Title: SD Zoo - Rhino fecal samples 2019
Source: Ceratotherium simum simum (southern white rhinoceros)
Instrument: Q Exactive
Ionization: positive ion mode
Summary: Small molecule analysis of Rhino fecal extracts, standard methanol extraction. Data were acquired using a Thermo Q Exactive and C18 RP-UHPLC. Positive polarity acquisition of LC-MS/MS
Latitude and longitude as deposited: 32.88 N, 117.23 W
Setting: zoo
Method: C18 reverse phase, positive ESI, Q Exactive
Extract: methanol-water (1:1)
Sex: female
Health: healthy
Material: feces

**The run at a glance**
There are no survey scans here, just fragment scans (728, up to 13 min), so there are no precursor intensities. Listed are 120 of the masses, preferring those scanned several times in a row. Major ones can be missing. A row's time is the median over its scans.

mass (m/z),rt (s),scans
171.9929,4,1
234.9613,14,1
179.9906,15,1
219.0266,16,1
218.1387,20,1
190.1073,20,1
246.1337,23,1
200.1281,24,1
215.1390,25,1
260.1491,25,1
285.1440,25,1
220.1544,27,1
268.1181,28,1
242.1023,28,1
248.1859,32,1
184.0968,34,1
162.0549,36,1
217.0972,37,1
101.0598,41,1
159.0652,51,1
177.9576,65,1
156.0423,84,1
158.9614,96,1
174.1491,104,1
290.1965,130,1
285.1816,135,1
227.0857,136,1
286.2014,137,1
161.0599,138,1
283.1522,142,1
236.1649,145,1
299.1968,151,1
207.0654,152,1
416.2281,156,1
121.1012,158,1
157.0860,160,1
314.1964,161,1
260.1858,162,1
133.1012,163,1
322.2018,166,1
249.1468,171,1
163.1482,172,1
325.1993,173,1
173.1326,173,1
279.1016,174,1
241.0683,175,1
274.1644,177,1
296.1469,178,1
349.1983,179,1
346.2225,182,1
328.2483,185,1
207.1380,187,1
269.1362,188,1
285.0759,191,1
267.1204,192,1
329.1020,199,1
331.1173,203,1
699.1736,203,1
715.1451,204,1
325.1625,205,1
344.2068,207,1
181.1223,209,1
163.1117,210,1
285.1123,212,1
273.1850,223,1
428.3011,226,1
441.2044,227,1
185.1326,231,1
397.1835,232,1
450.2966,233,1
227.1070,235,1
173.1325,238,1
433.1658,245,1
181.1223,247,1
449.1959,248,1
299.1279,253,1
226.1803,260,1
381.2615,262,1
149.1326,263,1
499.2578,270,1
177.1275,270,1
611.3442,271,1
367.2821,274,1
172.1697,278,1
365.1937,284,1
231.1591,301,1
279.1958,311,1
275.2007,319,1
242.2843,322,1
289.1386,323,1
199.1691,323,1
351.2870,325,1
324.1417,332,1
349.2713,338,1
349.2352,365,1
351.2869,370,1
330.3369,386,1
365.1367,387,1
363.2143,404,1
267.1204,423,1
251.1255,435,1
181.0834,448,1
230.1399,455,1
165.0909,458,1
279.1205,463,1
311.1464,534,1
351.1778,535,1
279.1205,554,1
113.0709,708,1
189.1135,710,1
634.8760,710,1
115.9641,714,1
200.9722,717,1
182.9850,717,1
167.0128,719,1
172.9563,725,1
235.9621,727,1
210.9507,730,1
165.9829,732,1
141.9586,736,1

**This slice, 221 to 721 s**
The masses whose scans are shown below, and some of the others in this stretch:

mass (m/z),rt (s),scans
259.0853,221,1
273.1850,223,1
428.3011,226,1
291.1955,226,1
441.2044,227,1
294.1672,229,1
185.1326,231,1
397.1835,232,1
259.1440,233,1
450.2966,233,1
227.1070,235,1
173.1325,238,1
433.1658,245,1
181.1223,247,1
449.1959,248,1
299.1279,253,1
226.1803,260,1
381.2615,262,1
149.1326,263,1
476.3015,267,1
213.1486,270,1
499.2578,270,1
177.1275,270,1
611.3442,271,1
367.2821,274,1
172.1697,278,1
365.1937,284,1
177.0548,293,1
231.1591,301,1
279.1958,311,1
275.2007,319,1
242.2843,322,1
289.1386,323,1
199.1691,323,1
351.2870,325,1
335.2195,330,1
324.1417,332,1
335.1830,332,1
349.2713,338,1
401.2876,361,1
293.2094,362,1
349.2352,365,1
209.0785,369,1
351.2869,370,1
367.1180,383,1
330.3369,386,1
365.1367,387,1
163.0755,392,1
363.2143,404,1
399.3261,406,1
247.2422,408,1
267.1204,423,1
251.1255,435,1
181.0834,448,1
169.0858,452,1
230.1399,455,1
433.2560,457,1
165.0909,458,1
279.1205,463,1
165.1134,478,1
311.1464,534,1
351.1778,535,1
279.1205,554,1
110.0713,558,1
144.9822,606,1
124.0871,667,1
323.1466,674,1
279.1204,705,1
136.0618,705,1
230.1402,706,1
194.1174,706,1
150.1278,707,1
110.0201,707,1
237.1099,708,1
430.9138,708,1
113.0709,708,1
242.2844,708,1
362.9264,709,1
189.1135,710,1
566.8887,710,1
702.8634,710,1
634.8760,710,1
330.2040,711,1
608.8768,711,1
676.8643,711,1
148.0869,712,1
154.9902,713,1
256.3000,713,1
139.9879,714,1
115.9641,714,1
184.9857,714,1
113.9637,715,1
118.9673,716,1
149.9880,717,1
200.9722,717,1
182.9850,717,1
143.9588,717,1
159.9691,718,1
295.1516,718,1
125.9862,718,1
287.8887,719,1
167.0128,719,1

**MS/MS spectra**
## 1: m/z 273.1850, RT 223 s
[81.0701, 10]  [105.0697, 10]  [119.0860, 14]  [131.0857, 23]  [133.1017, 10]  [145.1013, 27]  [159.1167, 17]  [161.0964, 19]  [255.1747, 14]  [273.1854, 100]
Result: Ion formula C18H25O2+; adduct and structure open.
Peaks: 81.0701 = C6H9+ (C12H16O2 lost) | 105.0697 = C8H9+ (C10H16O2 lost) | 119.0860 = C9H11+ (C9H14O2 lost) | 131.0857 = C10H11+ (C8H14O2 lost) | 133.1017 = C10H13+ (C8H12O2 lost) | 145.1013 = C11H13+ (C7H12O2 lost) | 159.1167 = C12H15+ (C6H10O2 lost) | 161.0964 = C11H13O+ (C7H12O lost) | 255.1747 = C18H23O+ (H2O lost) | 273.1854 = C18H25O2+ (precursor)

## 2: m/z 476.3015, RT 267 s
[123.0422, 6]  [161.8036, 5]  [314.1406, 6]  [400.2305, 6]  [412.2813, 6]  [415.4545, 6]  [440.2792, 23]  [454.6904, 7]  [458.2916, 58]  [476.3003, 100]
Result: Ion formula C27H42NO6+; adduct and structure open. Likely class: Steroids and steroid derivatives.
Peaks: 412.2813 = C23H40O6+• | 440.2792 = C27H38NO4+ (2 H2O lost) | 458.2916 = C27H40NO5+ (H2O lost) | 476.3003 = C27H42NO6+ (precursor)

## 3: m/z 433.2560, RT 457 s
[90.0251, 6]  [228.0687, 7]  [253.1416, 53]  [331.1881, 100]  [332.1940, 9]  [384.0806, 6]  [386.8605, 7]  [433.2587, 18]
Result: Ion C23H38NaO6+, likely [M+Na]+ of C23H38O6; structure open.
Peaks: 253.1416 = C12H22NaO4+ (C11H16O2 lost) | 331.1881 = C18H28NaO4+ (C5H10O2 lost) | 433.2587 = C23H38NaO6+ (precursor)
Structure candidates for C23H38O6 [M+Na]+, most likely first: CCC(C)C(=O)OC1CCCC2C=CC(C)C(CCC(O)CC(O)CC(=O)O)C21, p=19% | CCC(C)C(=O)OC1CC(C)CC2C=CCC(CCC(O)CC(O)CC(=O)O)C21, p=9% | CCC(C)C(=O)OC1CC(O)CC2CCC(C)C(CCC3CC(O)CC(=O)O3)C21, p=8% | not listed, p=64%

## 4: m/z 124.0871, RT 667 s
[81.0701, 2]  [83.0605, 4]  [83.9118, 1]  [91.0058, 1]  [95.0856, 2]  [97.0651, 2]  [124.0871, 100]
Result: Ion formula C6H10N3+; adduct and structure open.

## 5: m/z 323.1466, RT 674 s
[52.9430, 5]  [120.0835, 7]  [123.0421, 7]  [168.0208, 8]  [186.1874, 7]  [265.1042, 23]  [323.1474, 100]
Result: Ion formula probably C15H24NaO6+.
Peaks: 123.0421 = C5H8NaO2+ | 265.1042 = C12H18NaO5+ (C3H6O lost) | 323.1474 = C15H24NaO6+ (precursor)

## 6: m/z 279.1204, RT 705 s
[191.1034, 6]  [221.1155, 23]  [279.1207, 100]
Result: Ion formula probably C13H20NaO5+. A better scan would help confirm this.
Peaks: 191.1034 = C10H16NaO2+ (C3H4O3 lost) | 221.1155 = C11H18NaO3+ (C2H2O2 lost) | 279.1207 = C13H20NaO5+ (precursor)

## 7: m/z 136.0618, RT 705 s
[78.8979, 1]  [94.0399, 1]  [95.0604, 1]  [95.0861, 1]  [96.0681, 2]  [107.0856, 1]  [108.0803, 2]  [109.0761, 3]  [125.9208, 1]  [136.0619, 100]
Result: Ion formula probably C5H6N5+.

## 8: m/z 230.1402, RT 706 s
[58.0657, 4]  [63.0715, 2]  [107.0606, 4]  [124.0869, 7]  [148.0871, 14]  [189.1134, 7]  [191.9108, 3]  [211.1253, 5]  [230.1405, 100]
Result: Ion formula C12H16N5+; adduct and structure open. Likely class: Diazines. A better scan would help confirm this.
Peaks: 58.0657 = C3H8N+ (C9H8N4 lost) | 107.0606 = C6H7N2+ (C6H9N3 lost) | 124.0869 = C6H10N3+ (C6H6N2 lost) | 148.0871 = C8H10N3+ (C4H6N2 lost) | 189.1134 = C10H13N4+ (C2H3N lost) | 230.1405 = C12H16N5+ (precursor)

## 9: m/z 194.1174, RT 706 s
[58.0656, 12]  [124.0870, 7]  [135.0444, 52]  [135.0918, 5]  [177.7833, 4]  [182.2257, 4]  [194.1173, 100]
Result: [M]+ of C11H16NO2; best candidate, uncertain: (4-carboxyphenyl)methyl-trimethylazanium, C[N+](C)(C)Cc1ccc(C(=O)O)cc1.
Peaks: 58.0656 = C3H8N+ (C8H8O2 lost) | 135.0444 = C8H7O2+ (C3H9N lost) | 194.1173 = C11H16NO2+ (precursor)
Structure candidates for C11H16NO2 [M]+, most likely first: (4-carboxyphenyl)methyl-trimethylazanium, C[N+](C)(C)Cc1ccc(C(=O)O)cc1, p=55% | (3-carboxyphenyl)methyl-trimethylazanium, C[N+](C)(C)Cc1cccc(C(=O)O)c1, p=6% | not listed, p=39%

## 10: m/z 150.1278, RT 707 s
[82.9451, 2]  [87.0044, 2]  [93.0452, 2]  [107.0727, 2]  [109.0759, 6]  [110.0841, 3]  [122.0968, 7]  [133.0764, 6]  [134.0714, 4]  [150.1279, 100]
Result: Ion formula C10H16N+; adduct and structure open.

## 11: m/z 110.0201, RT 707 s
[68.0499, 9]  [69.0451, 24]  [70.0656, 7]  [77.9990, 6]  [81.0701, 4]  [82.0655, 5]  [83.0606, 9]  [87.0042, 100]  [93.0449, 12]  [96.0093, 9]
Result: No formula scored well. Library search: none.

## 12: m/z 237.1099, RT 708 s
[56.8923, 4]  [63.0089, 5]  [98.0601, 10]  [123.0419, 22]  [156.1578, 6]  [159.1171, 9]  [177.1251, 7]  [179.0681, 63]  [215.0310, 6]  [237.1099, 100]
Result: Ion formula probably C11H18NaO4+.
Peaks: 123.0419 = C5H8NaO2+ (C6H10O2 lost) | 179.0681 = C8H12NaO3+ (C3H6O lost) | 237.1099 = C11H18NaO4+ (precursor)

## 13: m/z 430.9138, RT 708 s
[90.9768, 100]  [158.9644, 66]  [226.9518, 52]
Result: Likely salt cluster ion.

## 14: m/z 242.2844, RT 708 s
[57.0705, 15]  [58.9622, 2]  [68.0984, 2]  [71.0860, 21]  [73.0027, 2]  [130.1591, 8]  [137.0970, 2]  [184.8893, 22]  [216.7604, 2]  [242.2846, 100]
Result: Ion formula C16H36N+; adduct and structure open. Likely class: Organonitrogen compounds.
Peaks: 57.0705 = C4H9+ (C12H27N lost) | 71.0860 = C5H11+ (C11H25N lost) | 130.1591 = C8H20N+ (C8H16 lost) | 242.2846 = C16H36N+ (precursor)

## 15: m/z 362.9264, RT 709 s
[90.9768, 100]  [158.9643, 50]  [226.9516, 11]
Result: Likely salt cluster ion.

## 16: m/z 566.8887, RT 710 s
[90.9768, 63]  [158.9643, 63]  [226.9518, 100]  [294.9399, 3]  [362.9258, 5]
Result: Likely salt cluster ion.

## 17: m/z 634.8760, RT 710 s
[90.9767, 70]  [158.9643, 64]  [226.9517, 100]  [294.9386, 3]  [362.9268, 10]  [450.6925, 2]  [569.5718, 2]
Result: Likely salt cluster ion.

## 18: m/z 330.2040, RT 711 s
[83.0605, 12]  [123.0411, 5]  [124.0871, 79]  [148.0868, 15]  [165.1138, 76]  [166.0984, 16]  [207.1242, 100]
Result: Ion formula probably C16H24N7O+. This ion alone may not settle the call.
Peaks: 83.0605 = C4H7N2+ | 124.0871 = C6H10N3+ | 148.0868 = C8H10N3+ (C8H14N4O lost) | 165.1138 = C8H13N4+ (C8H11N3O lost) | 166.0984 = C8H12N3O+ (C8H12N4 lost) | 207.1242 = C10H15N4O+ (C6H9N3 lost)

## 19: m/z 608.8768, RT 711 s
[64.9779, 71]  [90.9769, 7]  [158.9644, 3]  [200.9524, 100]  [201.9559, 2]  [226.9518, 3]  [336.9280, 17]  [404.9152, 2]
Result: Likely inorganic or metal-containing ion.

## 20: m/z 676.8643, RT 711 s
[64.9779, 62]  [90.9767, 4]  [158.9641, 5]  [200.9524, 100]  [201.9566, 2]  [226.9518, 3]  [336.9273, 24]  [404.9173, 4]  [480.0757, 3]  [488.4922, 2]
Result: Likely inorganic or metal-containing ion.

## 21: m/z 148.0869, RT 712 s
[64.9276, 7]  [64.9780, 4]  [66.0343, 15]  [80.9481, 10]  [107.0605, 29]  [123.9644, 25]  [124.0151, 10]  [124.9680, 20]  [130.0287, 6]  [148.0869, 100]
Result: Ion formula probably C8H10N3+.

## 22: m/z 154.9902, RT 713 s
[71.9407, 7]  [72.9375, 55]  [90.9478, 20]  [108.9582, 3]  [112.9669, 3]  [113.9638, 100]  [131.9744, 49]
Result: Likely inorganic or metal-containing ion.

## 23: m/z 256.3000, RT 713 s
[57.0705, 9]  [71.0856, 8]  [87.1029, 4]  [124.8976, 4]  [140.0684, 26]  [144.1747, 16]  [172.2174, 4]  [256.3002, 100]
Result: Ion formula C17H38N+; adduct and structure open.

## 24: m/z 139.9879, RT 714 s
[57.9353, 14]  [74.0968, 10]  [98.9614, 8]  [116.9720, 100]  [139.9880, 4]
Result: Likely inorganic or metal-containing ion. A better scan would help confirm this.

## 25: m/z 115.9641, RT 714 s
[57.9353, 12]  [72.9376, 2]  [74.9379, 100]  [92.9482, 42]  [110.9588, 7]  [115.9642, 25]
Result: Likely inorganic or metal-containing ion.

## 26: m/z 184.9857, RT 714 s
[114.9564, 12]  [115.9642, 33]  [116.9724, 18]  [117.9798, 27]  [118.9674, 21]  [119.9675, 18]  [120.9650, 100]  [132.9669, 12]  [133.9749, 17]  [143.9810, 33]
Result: Likely inorganic or metal-containing ion.

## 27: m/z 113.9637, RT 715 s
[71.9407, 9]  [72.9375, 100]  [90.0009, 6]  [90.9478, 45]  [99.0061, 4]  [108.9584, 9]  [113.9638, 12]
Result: Probably not a sample metabolite as such: iron adduct ion, FeC2H4NO+.

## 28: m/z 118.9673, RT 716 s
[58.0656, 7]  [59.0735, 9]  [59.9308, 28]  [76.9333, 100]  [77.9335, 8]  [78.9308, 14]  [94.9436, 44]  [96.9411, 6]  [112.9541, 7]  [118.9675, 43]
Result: Likely inorganic or metal-containing ion.

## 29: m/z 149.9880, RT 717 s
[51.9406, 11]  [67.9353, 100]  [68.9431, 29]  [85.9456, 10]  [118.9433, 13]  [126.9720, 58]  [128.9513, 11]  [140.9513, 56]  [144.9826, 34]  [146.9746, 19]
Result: Likely inorganic or metal-containing ion.

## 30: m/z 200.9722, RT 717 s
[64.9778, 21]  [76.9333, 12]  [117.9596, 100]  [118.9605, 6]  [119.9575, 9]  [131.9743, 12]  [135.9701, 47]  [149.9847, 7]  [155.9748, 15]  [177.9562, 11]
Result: Likely inorganic or metal-containing ion.

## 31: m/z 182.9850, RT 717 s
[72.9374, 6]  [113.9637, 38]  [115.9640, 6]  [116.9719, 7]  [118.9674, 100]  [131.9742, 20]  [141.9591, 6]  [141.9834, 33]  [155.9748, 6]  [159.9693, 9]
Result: Likely inorganic or metal-containing ion.

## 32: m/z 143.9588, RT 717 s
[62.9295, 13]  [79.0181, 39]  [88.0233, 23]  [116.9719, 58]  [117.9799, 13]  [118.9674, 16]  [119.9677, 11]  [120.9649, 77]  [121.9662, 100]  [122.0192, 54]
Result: Likely inorganic or metal-containing ion.

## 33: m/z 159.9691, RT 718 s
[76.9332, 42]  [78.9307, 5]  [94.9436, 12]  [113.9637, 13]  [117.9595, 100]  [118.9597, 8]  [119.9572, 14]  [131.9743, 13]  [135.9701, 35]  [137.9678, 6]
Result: Likely inorganic or metal-containing ion.

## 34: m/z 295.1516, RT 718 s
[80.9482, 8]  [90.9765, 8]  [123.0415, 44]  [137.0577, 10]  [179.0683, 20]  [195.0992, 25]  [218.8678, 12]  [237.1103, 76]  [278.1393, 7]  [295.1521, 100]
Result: Ion C14H24NaO5+, likely [M+Na]+ of C14H24O5; structure open.
Peaks: 123.0415 = C5H8NaO2+ (C9H16O3 lost) | 137.0577 = C6H10NaO2+ (C8H14O3 lost) | 179.0683 = C8H12NaO3+ (C6H12O2 lost) | 195.0992 = C9H16NaO3+ (C5H8O2 lost) | 237.1103 = C11H18NaO4+ (C3H6O lost) | 295.1521 = C14H24NaO5+ (precursor)
Structure candidates for C14H24O5 [M+Na]+, most likely first: CC(CC1COC(C)(C)O1)C1OC(C)(C)OC1C=O, p=10% | CC=CC1OC(C)(C)OC1C(O)C1COC(C)(C)O1, p=5% | not listed, p=85%

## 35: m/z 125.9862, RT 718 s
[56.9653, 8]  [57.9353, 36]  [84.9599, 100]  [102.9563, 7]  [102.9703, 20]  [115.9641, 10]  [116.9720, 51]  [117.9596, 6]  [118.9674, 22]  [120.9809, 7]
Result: Likely inorganic or metal-containing ion.

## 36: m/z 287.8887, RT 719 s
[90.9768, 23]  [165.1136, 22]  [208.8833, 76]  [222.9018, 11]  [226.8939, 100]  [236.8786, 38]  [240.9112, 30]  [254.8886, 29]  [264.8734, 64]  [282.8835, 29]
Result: Likely inorganic or metal-containing ion.

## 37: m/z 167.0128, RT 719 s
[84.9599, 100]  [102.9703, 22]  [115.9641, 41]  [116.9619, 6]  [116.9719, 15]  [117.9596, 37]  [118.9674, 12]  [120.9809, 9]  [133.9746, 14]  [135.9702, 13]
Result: Likely inorganic or metal-containing ion.

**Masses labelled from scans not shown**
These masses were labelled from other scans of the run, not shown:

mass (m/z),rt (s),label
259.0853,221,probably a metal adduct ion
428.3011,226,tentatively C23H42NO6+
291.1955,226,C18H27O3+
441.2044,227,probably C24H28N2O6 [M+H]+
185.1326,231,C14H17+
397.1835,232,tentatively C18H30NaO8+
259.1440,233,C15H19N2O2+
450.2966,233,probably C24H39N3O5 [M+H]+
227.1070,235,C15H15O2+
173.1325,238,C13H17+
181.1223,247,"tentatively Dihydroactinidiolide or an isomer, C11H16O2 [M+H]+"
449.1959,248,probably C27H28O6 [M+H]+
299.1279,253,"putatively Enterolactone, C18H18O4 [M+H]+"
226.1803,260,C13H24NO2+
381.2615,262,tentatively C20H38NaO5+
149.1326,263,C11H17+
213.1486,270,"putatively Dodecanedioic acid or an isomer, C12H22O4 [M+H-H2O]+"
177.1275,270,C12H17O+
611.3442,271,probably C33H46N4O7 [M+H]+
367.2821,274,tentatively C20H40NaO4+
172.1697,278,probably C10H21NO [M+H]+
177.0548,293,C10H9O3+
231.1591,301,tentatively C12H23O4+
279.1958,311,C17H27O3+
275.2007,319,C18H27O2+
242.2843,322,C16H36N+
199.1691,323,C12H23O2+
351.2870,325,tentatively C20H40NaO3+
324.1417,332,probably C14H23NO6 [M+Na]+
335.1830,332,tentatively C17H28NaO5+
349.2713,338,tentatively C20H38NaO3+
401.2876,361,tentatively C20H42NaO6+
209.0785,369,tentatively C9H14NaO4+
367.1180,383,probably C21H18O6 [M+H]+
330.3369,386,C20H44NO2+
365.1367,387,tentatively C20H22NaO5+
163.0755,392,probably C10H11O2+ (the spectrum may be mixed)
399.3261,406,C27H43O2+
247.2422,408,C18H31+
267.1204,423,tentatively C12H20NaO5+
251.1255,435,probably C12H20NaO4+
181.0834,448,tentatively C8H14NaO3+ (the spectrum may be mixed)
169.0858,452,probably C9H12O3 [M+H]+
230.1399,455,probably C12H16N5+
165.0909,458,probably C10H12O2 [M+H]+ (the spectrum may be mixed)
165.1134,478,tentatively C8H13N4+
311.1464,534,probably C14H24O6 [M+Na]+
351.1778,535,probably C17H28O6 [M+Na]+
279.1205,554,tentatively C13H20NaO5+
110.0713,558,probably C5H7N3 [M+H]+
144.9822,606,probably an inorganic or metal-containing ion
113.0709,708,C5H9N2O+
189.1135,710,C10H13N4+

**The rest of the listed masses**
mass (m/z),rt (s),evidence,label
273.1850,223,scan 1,C18H25O2+
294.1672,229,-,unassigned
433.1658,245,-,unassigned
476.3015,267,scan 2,C27H42NO6+
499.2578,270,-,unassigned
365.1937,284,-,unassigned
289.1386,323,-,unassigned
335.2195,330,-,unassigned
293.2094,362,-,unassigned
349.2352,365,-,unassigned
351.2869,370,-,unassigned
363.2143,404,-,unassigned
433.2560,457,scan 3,probably C23H38O6 [M+Na]+
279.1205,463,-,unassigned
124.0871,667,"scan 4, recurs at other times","probably C6H10N3+ (perhaps background, or a peak's tail)"
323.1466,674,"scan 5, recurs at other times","tentatively C15H24NaO6+ (perhaps background, or a peak's tail)"
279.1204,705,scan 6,tentatively C13H20NaO5+
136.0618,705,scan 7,tentatively C5H6N5+
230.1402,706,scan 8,probably C12H16N5+
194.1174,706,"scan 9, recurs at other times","tentatively (4-carboxyphenyl)methyl-trimethylazanium, C11H16NO2 [M]+, usually a lab contaminant (perhaps background, or a peak's tail)"
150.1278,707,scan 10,probably C10H16N+
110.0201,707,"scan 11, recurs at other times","unassigned (perhaps background, or a peak's tail)"
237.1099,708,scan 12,tentatively C11H18NaO4+
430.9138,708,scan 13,probably a salt cluster ion
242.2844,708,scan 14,C16H36N+
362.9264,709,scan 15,probably a salt cluster ion
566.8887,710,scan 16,probably a salt cluster ion
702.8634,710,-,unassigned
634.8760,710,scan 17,probably a salt cluster ion
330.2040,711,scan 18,tentatively C16H24N7O+
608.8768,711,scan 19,probably an inorganic or metal-containing ion
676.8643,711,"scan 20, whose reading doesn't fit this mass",unassigned
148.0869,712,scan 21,tentatively C8H10N3+
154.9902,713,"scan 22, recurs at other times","probably an inorganic or metal-containing ion (perhaps background, or a peak's tail)"
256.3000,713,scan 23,probably C17H38N+
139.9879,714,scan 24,probably an inorganic or metal-containing ion
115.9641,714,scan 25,probably an inorganic or metal-containing ion
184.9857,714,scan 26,probably an inorganic or metal-containing ion
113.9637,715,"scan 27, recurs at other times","probably an iron adduct ion (perhaps background, or a peak's tail)"
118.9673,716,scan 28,probably an inorganic or metal-containing ion
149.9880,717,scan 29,probably an inorganic or metal-containing ion
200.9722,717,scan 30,probably an inorganic or metal-containing ion
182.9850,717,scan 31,probably an inorganic or metal-containing ion
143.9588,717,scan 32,probably an inorganic or metal-containing ion
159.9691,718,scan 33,probably an inorganic or metal-containing ion
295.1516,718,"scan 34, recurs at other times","probably C14H24O5 [M+Na]+ (perhaps background, or a peak's tail)"
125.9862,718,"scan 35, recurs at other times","probably an inorganic or metal-containing ion (perhaps background, or a peak's tail)"
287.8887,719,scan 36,probably an inorganic or metal-containing ion
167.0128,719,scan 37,probably an inorganic or metal-containing ion